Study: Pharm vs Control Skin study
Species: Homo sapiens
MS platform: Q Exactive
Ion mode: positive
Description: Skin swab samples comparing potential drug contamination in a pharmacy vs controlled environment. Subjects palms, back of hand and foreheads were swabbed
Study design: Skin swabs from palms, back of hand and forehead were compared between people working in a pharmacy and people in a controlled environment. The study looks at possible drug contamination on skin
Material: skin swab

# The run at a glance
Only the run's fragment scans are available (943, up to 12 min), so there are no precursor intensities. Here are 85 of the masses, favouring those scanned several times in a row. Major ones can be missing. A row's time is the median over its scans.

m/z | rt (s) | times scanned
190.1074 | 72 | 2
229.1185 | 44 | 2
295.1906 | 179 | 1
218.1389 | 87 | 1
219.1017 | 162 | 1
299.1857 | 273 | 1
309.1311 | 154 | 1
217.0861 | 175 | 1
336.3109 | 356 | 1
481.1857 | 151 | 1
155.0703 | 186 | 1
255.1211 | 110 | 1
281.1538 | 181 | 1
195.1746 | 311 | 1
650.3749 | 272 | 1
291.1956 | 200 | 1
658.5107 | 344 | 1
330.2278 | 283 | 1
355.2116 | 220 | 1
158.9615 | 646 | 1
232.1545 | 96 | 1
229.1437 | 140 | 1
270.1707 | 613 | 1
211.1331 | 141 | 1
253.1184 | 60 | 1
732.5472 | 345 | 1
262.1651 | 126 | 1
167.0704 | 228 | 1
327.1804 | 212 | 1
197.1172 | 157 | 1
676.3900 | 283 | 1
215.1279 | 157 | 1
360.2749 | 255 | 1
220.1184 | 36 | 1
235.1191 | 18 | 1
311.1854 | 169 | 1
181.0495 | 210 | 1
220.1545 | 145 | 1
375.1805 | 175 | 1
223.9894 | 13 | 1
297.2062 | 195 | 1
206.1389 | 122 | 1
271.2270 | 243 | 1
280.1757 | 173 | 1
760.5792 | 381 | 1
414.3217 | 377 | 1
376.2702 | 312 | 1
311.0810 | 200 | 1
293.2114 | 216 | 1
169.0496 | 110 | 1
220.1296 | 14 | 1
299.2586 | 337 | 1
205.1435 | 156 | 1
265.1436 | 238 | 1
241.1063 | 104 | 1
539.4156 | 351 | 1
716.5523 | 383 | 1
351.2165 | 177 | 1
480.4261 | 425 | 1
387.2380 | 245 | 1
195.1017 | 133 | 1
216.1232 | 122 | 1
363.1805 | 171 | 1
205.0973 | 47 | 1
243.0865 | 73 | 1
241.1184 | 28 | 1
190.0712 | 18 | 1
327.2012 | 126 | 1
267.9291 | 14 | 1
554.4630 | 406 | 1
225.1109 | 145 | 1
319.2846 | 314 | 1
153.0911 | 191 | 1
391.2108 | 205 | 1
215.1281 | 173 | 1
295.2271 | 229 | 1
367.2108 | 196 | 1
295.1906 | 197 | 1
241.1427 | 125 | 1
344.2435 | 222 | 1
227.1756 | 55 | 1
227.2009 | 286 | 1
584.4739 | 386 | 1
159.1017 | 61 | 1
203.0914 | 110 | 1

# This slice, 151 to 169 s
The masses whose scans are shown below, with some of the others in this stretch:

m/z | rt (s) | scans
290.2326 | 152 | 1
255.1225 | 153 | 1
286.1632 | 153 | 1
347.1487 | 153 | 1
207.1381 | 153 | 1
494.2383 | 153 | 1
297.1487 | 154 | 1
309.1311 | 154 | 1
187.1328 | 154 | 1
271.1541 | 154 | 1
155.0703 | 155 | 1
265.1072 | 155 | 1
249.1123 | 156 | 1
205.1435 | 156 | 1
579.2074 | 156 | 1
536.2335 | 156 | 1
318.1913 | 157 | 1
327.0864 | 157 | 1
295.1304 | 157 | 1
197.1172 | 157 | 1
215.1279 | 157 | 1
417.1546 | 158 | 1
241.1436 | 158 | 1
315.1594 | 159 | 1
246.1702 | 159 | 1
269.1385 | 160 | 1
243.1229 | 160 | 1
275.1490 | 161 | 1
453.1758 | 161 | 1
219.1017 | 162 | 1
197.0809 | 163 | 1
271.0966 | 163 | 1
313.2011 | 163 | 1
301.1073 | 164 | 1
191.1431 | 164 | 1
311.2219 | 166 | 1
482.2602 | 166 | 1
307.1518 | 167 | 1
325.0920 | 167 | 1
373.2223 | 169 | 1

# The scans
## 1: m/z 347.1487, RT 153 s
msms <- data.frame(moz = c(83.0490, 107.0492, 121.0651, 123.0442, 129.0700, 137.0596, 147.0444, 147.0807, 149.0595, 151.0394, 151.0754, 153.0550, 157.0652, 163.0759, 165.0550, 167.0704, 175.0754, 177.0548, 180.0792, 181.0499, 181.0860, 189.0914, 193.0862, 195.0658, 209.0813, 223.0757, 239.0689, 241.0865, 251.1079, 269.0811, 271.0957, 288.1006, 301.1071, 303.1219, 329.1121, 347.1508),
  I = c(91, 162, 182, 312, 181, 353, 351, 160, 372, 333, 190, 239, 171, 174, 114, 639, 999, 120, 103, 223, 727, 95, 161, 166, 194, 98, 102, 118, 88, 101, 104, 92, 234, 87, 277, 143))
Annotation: C19H23O6+; most likely C19H22O6 as [M+H]+. No structure assigned.
Peaks: 83.0490 C5H7O+; 107.0492 C7H7O+; 121.0651 C8H9O+; 123.0442 C7H7O2+; 129.0700 C10H9+; 137.0596 C8H9O2+; 147.0444 C9H7O2+; 147.0807 C10H11O+; 149.0595 C9H9O2+; 151.0394 C8H7O3+; 151.0754 C9H11O2+; 153.0550 C8H9O3+; 157.0652 C11H9O+; 163.0759 C10H11O2+; 165.0550 C9H9O3+; 167.0704 C9H11O3+; 175.0754 C11H11O2+; 177.0548 C10H9O3+; 180.0792 C10H12O3+•; 181.0499 C9H9O4+; 181.0860 C10H13O3+; 189.0914 C12H13O2+; 193.0862 C11H13O3+; 195.0658 C10H11O4+; 209.0813 C11H13O4+; 241.0865 C15H13O3+; 251.1079 C17H15O2+; 269.0811 C16H13O4+; 301.1071 C17H17O5+ (loss of C2H6O); 347.1508 C19H23O6+ (precursor)

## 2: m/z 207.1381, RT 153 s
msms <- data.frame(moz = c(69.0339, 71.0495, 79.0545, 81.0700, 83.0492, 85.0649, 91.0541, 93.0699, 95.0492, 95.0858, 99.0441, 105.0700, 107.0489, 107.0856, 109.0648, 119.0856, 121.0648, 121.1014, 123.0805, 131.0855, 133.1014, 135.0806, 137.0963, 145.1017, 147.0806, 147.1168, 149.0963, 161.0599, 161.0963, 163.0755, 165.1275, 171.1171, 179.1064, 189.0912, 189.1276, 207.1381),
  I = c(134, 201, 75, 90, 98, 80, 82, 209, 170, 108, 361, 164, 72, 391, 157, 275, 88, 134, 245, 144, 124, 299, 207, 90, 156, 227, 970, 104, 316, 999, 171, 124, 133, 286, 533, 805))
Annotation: The ion is C13H19O2+.
Peaks: 69.0339 C4H5O+; 71.0495 C4H7O+; 79.0545 C6H7+; 81.0700 C6H9+; 83.0492 C5H7O+; 85.0649 C5H9O+; 91.0541 C7H7+; 93.0699 C7H9+; 95.0492 C6H7O+; 95.0858 C7H11+; 99.0441 C5H7O2+; 105.0700 C8H9+; 107.0489 C7H7O+; 107.0856 C8H11+; 109.0648 C7H9O+ (loss of C6H10O); 119.0856 C9H11+ (loss of C4H8O2); 121.0648 C8H9O+ (loss of C5H10O); 121.1014 C9H13+ (loss of C4H6O2); 131.0855 C10H11+ (loss of C3H8O2); 133.1014 C10H13+ (loss of C3H6O2); 135.0806 C9H11O+ (loss of C4H8O); 137.0963 C9H13O+ (loss of C4H6O); 145.1017 C11H13+ (loss of C2H6O2); 147.0806 C10H11O+ (loss of C3H8O); 147.1168 C11H15+ (loss of C2H4O2); 149.0963 C10H13O+ (loss of C3H6O); 161.0963 C11H13O+ (loss of C2H6O); 163.0755 C10H11O2+ (loss of C3H8); 165.1275 C11H17O+ (loss of C2H2O); 171.1171 C13H15+ (loss of 2 H2O); 179.1064 C11H15O2+ (loss of C2H4); 189.1276 C13H17O+ (loss of H2O); 207.1381 C13H19O2+ (precursor)

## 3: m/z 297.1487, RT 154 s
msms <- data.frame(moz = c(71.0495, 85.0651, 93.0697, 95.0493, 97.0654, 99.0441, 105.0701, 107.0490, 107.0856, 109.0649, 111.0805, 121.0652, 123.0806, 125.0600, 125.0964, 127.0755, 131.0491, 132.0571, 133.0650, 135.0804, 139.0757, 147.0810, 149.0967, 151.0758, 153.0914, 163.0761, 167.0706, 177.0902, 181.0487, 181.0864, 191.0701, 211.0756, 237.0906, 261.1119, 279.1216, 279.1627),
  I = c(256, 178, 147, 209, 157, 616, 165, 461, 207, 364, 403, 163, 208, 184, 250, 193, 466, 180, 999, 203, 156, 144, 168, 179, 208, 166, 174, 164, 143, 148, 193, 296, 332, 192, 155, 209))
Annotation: The ion is C19H21O3+.
Peaks: 71.0495 C4H7O+; 85.0651 C5H9O+; 93.0697 C7H9+; 95.0493 C6H7O+; 97.0654 C6H9O+; 99.0441 C5H7O2+; 105.0701 C8H9+; 107.0490 C7H7O+; 107.0856 C8H11+; 109.0649 C7H9O+; 111.0805 C7H11O+; 121.0652 C8H9O+; 125.0600 C7H9O2+; 125.0964 C8H13O+; 127.0755 C7H11O2+; 131.0491 C9H7O+; 132.0571 C9H8O+•; 133.0650 C9H9O+; 135.0804 C9H11O+; 139.0757 C8H11O2+; 147.0810 C10H11O+; 149.0967 C10H13O+; 151.0758 C9H11O2+; 153.0914 C9H13O2+; 163.0761 C10H11O2+; 167.0706 C9H11O3+; 181.0864 C10H13O3+; 191.0701 C11H11O3+; 211.0756 C14H11O2+ (loss of C5H10O); 237.0906 C16H13O2+ (loss of C3H8O)

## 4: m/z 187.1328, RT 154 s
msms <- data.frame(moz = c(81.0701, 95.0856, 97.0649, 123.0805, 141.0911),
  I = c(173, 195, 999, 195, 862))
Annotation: The ion is C10H19O3+.
Peaks: 81.0701 C6H9+; 95.0856 C7H11+ (loss of C3H8O3); 97.0649 C6H9O+ (loss of C4H10O2); 141.0911 C8H13O2+ (loss of C2H6O)

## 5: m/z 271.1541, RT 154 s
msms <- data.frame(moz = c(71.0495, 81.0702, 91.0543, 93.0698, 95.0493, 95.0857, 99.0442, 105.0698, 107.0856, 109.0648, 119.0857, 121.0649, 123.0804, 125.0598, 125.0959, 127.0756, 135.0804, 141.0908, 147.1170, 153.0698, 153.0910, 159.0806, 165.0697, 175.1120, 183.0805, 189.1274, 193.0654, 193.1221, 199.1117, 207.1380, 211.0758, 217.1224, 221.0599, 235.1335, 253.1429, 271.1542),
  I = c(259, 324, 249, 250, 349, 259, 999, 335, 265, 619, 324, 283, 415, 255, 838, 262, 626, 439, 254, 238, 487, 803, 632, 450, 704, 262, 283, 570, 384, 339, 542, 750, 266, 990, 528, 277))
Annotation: C14H23O5+; most likely C14H22O5 as [M+H]+. No structure assigned.
Peaks: 71.0495 C4H7O+; 81.0702 C6H9+; 91.0543 C7H7+; 93.0698 C7H9+; 95.0493 C6H7O+; 95.0857 C7H11+; 99.0442 C5H7O2+; 105.0698 C8H9+; 107.0856 C8H11+; 109.0648 C7H9O+; 119.0857 C9H11+; 121.0649 C8H9O+; 125.0598 C7H9O2+; 125.0959 C8H13O+; 127.0756 C7H11O2+; 135.0804 C9H11O+; 141.0908 C8H13O2+; 147.1170 C11H15+; 153.0698 C12H9+; 153.0910 C9H13O2+; 159.0806 C11H11O+; 175.1120 C12H15O+; 183.0805 C13H11O+; 189.1274 C13H17O+; 193.1221 C12H17O2+ (loss of C2H6O3); 199.1117 C14H15O+; 207.1380 C13H19O2+ (loss of CH2O2 + H2O); 217.1224 C14H17O2+ (loss of 3 H2O); 235.1335 C14H19O3+ (loss of 2 H2O); 253.1429 C14H21O4+ (loss of H2O); 271.1542 C14H23O5+ (precursor)

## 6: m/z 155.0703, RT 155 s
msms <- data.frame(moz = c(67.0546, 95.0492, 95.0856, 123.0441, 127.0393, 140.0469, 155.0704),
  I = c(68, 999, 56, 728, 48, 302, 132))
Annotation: C8H11O3+; most likely C8H10O3 as [M+H]+. No structure assigned.
Ranked candidates for C8H10O3 [M+H]+: 18% Syringol, COc1cccc(OC)c1O; 4% 2,5-Dimethoxyphenol, COc1ccc(OC)c(O)c1; 78% none of these
Peaks: 67.0546 C5H7+ (loss of C3H4O3); 95.0492 C6H7O+ (loss of C2H4O2); 123.0441 C7H7O2+ (loss of CH4O); 127.0393 C6H7O3+ (loss of C2H4); 140.0469 C7H8O3+•; 155.0704 C8H11O3+ (precursor)

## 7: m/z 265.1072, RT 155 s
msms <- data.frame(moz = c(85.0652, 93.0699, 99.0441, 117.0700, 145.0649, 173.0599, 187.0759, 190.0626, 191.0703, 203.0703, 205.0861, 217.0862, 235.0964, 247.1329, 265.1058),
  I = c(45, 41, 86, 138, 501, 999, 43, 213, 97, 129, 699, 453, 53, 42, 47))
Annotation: The ion is C14H17O5+.
Peaks: 85.0652 C5H9O+; 93.0699 C7H9+; 99.0441 C5H7O2+; 117.0700 C9H9+; 145.0649 C10H9O+; 173.0599 C11H9O2+ (loss of C3H8O3); 187.0759 C12H11O2+ (loss of C2H6O3); 190.0626 C11H10O3+•; 191.0703 C11H11O3+ (loss of C3H6O2); 203.0703 C12H11O3+ (loss of C2H6O2); 205.0861 C12H13O3+ (loss of C2H4O2); 217.0862 C13H13O3+ (loss of CH4O2); 235.0964 C13H15O4+ (loss of CH2O); 265.1058 C14H17O5+ (precursor)

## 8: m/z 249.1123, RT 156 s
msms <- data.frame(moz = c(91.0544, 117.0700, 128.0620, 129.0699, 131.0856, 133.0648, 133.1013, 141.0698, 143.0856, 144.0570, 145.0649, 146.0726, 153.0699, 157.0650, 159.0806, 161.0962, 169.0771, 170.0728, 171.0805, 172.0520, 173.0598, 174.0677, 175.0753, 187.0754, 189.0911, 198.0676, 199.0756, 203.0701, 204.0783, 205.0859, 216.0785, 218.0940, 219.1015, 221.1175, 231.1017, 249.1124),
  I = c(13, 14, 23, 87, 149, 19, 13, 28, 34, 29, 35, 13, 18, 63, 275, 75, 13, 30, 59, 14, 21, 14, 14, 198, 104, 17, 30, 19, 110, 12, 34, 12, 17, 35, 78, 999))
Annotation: The ion is C14H17O4+.
Peaks: 91.0544 C7H7+; 117.0700 C9H9+; 129.0699 C10H9+; 131.0856 C10H11+; 133.0648 C9H9O+; 133.1013 C10H13+; 141.0698 C11H9+; 143.0856 C11H11+; 144.0570 C10H8O+•; 145.0649 C10H9O+; 153.0699 C12H9+; 157.0650 C11H9O+ (loss of C3H8O3); 159.0806 C11H11O+ (loss of C3H6O3); 161.0962 C11H13O+ (loss of C3H4O3); 170.0728 C12H10O+•; 171.0805 C12H11O+ (loss of C2H6O3); 173.0598 C11H9O2+ (loss of C3H8O2); 175.0753 C11H11O2+ (loss of C3H6O2); 187.0754 C12H11O2+ (loss of C2H6O2); 189.0911 C12H13O2+ (loss of C2H4O2); 199.0756 C13H11O2+; 203.0701 C12H11O3+ (loss of C2H6O); 204.0783 C12H12O3+•; 205.0859 C12H13O3+ (loss of C2H4O); 216.0785 C13H12O3+•; 219.1015 C13H15O3+ (loss of CH2O); 221.1175 C13H17O3+ (loss of CO); 231.1017 C14H15O3+ (loss of H2O); 249.1124 C14H17O4+ (precursor)

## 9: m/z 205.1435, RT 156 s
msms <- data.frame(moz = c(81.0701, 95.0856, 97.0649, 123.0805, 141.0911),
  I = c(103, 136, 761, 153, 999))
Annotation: C10H21O4+; most likely C10H20O4 as [M+H]+. No structure assigned.
Peaks: 81.0701 C6H9+; 95.0856 C7H11+; 97.0649 C6H9O+; 141.0911 C8H13O2+

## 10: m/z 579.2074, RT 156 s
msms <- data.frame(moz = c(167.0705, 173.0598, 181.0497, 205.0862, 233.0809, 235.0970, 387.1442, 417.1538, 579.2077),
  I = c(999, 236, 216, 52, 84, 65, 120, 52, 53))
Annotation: The ion is C28H35O13+. Likely class: Lignan glycosides.
Peaks: 167.0705 C9H11O3+; 173.0598 C11H9O2+; 181.0497 C9H9O4+; 205.0862 C12H13O3+; 233.0809 C13H13O4+; 235.0970 C13H15O4+; 387.1442 C21H23O7+; 417.1538 C22H25O8+; 579.2077 C28H35O13+ (precursor)

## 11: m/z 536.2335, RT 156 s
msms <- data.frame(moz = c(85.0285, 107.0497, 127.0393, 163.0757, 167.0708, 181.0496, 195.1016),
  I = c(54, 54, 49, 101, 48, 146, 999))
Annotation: C23H38NO13+; most likely C23H34O13 as [M+NH4]+. No structure assigned.
Peaks: 85.0285 C4H5O2+; 107.0497 C7H7O+; 127.0393 C6H7O3+; 163.0757 C10H11O2+; 167.0708 C9H11O3+; 181.0496 C9H9O4+; 195.1016 C11H15O3+

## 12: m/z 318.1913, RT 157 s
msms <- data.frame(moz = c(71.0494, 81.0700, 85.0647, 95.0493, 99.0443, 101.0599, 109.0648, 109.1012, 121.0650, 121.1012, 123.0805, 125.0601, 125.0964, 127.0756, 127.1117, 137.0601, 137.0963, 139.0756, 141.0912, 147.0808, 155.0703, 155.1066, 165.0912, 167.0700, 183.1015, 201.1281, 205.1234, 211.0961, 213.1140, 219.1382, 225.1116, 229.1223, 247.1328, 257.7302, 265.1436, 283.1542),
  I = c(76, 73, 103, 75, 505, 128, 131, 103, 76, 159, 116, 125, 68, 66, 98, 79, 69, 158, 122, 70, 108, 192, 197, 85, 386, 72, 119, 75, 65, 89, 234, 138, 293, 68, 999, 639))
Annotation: C15H28NO6+; most likely C15H24O6 as [M+NH4]+. No structure assigned.
Peaks: 71.0494 C4H7O+; 81.0700 C6H9+; 85.0647 C5H9O+; 95.0493 C6H7O+; 99.0443 C5H7O2+; 101.0599 C5H9O2+; 109.0648 C7H9O+; 109.1012 C8H13+; 121.0650 C8H9O+; 121.1012 C9H13+; 125.0601 C7H9O2+; 125.0964 C8H13O+; 127.0756 C7H11O2+; 127.1117 C8H15O+; 137.0601 C8H9O2+; 137.0963 C9H13O+; 139.0756 C8H11O2+; 141.0912 C8H13O2+; 147.0808 C10H11O+; 155.0703 C8H11O3+; 155.1066 C9H15O2+; 165.0912 C10H13O2+; 167.0700 C9H11O3+; 183.1015 C10H15O3+; 201.1281 C14H17O+; 205.1234 C13H17O2+; 219.1382 C14H19O2+; 225.1116 C12H17O4+; 229.1223 C15H17O2+; 247.1328 C15H19O3+; 265.1436 C15H21O4+ (loss of 2 H2O + NH3); 283.1542 C15H23O5+ (loss of H2O + NH3)

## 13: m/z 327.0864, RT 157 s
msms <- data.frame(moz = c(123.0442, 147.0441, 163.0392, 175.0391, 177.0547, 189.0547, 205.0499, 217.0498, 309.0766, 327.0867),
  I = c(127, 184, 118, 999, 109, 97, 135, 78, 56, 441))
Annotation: The ion is C18H15O6+. Likely class: Flavonoids.
Peaks: 123.0442 C7H7O2+; 147.0441 C9H7O2+; 163.0392 C9H7O3+; 175.0391 C10H7O3+; 177.0547 C10H9O3+; 189.0547 C11H9O3+; 205.0499 C11H9O4+; 217.0498 C12H9O4+; 309.0766 C18H13O5+ (loss of H2O); 327.0867 C18H15O6+ (precursor)

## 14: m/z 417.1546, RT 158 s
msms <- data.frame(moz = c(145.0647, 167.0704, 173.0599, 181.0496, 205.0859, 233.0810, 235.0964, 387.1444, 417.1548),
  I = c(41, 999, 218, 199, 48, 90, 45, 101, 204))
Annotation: The ion is C22H25O8+. Likely class: Furanoid lignans.
Peaks: 145.0647 C10H9O+; 167.0704 C9H11O3+; 173.0599 C11H9O2+; 181.0496 C9H9O4+; 205.0859 C12H13O3+; 233.0810 C13H13O4+; 235.0964 C13H15O4+; 387.1444 C21H23O7+ (loss of CH2O); 417.1548 C22H25O8+ (precursor)

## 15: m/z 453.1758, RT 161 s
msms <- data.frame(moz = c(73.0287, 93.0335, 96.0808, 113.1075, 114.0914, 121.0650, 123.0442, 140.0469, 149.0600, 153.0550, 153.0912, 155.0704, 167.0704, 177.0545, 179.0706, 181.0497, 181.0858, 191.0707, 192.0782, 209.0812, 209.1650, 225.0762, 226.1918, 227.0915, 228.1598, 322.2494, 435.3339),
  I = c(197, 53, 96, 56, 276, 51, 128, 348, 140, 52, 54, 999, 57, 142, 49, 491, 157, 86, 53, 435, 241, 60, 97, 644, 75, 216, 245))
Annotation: The ion is C22H29O10+. Likely class: Organooxygen compounds.
Peaks: 73.0287 C3H5O2+; 93.0335 C6H5O+; 121.0650 C8H9O+; 123.0442 C7H7O2+; 140.0469 C7H8O3+•; 149.0600 C9H9O2+; 153.0550 C8H9O3+; 153.0912 C9H13O2+; 155.0704 C8H11O3+; 167.0704 C9H11O3+; 177.0545 C10H9O3+; 179.0706 C10H11O3+; 181.0497 C9H9O4+; 181.0858 C10H13O3+; 191.0707 C11H11O3+; 209.0812 C11H13O4+; 225.0762 C11H13O5+; 227.0915 C11H15O5+

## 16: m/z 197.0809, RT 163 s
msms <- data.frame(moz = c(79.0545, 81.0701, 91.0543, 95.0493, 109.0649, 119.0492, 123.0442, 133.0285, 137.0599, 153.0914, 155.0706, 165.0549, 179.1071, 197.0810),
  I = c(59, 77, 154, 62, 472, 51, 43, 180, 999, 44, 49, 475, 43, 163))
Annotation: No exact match. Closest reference: 2,6-Dimethoxy-4-methylphenol, COc1cc(C)cc(OC)c1O ([M+H]+ 169.0859), shifted by +27.9949 (+CO). That gives C10H12O4 ([M+H]+). The scaffold is a hypothesis.
Peaks: 79.0545 C6H7+; 81.0701 C6H9+; 91.0543 C7H7+; 95.0493 C6H7O+; 109.0649 C7H9O+ (loss of C3H4O3); 119.0492 C8H7O+ (loss of C2H6O3); 123.0442 C7H7O2+ (loss of C3H6O2); 137.0599 C8H9O2+ (loss of C2H4O2); 165.0549 C9H9O3+ (loss of CH4O); 197.0810 C10H13O4+ (precursor)

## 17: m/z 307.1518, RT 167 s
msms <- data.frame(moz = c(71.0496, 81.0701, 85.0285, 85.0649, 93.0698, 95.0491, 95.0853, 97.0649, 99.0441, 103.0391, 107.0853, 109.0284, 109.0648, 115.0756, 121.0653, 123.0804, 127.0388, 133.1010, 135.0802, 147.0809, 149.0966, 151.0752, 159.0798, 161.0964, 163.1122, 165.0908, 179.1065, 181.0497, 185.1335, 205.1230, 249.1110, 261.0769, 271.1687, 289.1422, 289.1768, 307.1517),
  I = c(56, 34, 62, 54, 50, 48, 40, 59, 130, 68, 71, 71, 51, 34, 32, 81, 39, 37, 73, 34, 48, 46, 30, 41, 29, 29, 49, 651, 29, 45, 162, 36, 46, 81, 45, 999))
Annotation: C15H24NaO5+; most likely C15H24O5 as [M+Na]+. No structure assigned.
Peaks: 71.0496 C4H7O+; 81.0701 C6H9+; 85.0285 C4H5O2+; 85.0649 C5H9O+; 93.0698 C7H9+; 95.0491 C6H7O+; 95.0853 C7H11+; 97.0649 C6H9O+; 99.0441 C5H7O2+; 103.0391 C4H7O3+; 107.0853 C8H11+; 109.0284 C6H5O2+; 109.0648 C7H9O+; 115.0756 C6H11O2+; 121.0653 C8H9O+; 127.0388 C6H7O3+; 133.1010 C10H13+; 135.0802 C9H11O+; 147.0809 C10H11O+; 149.0966 C10H13O+; 151.0752 C9H11O2+; 159.0798 C11H11O+; 161.0964 C11H13O+; 163.1122 C11H15O+; 165.0908 C10H13O2+; 179.1065 C11H15O2+; 181.0497 C9H9O4+; 185.1335 C14H17+; 205.1230 C13H17O2+; 249.1110 C12H18NaO4+ (loss of C3H6O); 289.1422 C15H22NaO4+ (loss of H2O); 307.1517 C15H24NaO5+ (precursor)

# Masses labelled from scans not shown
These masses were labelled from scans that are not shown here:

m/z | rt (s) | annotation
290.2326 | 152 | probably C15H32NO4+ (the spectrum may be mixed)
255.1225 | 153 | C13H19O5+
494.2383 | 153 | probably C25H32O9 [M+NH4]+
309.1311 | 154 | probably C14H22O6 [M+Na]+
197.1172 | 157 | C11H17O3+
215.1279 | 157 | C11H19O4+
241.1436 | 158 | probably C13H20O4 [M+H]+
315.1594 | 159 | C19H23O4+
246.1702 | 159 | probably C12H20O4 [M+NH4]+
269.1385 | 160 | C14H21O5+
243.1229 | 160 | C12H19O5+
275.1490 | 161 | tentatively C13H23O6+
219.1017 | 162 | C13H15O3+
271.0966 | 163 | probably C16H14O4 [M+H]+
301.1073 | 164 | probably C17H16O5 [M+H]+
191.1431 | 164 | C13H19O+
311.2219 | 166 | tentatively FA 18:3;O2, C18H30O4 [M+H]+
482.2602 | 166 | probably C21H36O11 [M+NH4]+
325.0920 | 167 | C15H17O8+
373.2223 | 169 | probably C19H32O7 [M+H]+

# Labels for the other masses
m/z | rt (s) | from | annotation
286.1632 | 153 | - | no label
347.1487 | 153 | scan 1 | probably C19H22O6 [M+H]+
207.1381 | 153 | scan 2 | C13H19O2+
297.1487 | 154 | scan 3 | C19H21O3+
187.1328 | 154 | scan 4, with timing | probably [M+H-H2O]+ of the molecule that gives 205.1435 (C10H20O4)
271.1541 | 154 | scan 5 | probably C14H22O5 [M+H]+
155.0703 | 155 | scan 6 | probably C8H10O3 [M+H]+
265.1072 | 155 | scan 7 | C14H17O5+
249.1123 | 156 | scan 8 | C14H17O4+
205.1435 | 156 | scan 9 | probably C10H20O4 [M+H]+
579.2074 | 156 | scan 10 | C28H35O13+
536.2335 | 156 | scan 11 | probably C23H34O13 [M+NH4]+
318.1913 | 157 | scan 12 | probably C15H24O6 [M+NH4]+
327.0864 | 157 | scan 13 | C18H15O6+
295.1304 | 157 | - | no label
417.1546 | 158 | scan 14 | C22H25O8+
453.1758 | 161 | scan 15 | C22H29O10+
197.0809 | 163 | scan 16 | probably C10H12O4 [M+H]+
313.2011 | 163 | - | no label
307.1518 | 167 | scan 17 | probably C15H24O5 [M+Na]+

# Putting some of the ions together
- At 156 s, 2 masses probably come from one molecule, C10H20O4: 205.1435 [M+H]+ and 187.1328 [M+H-H2O]+.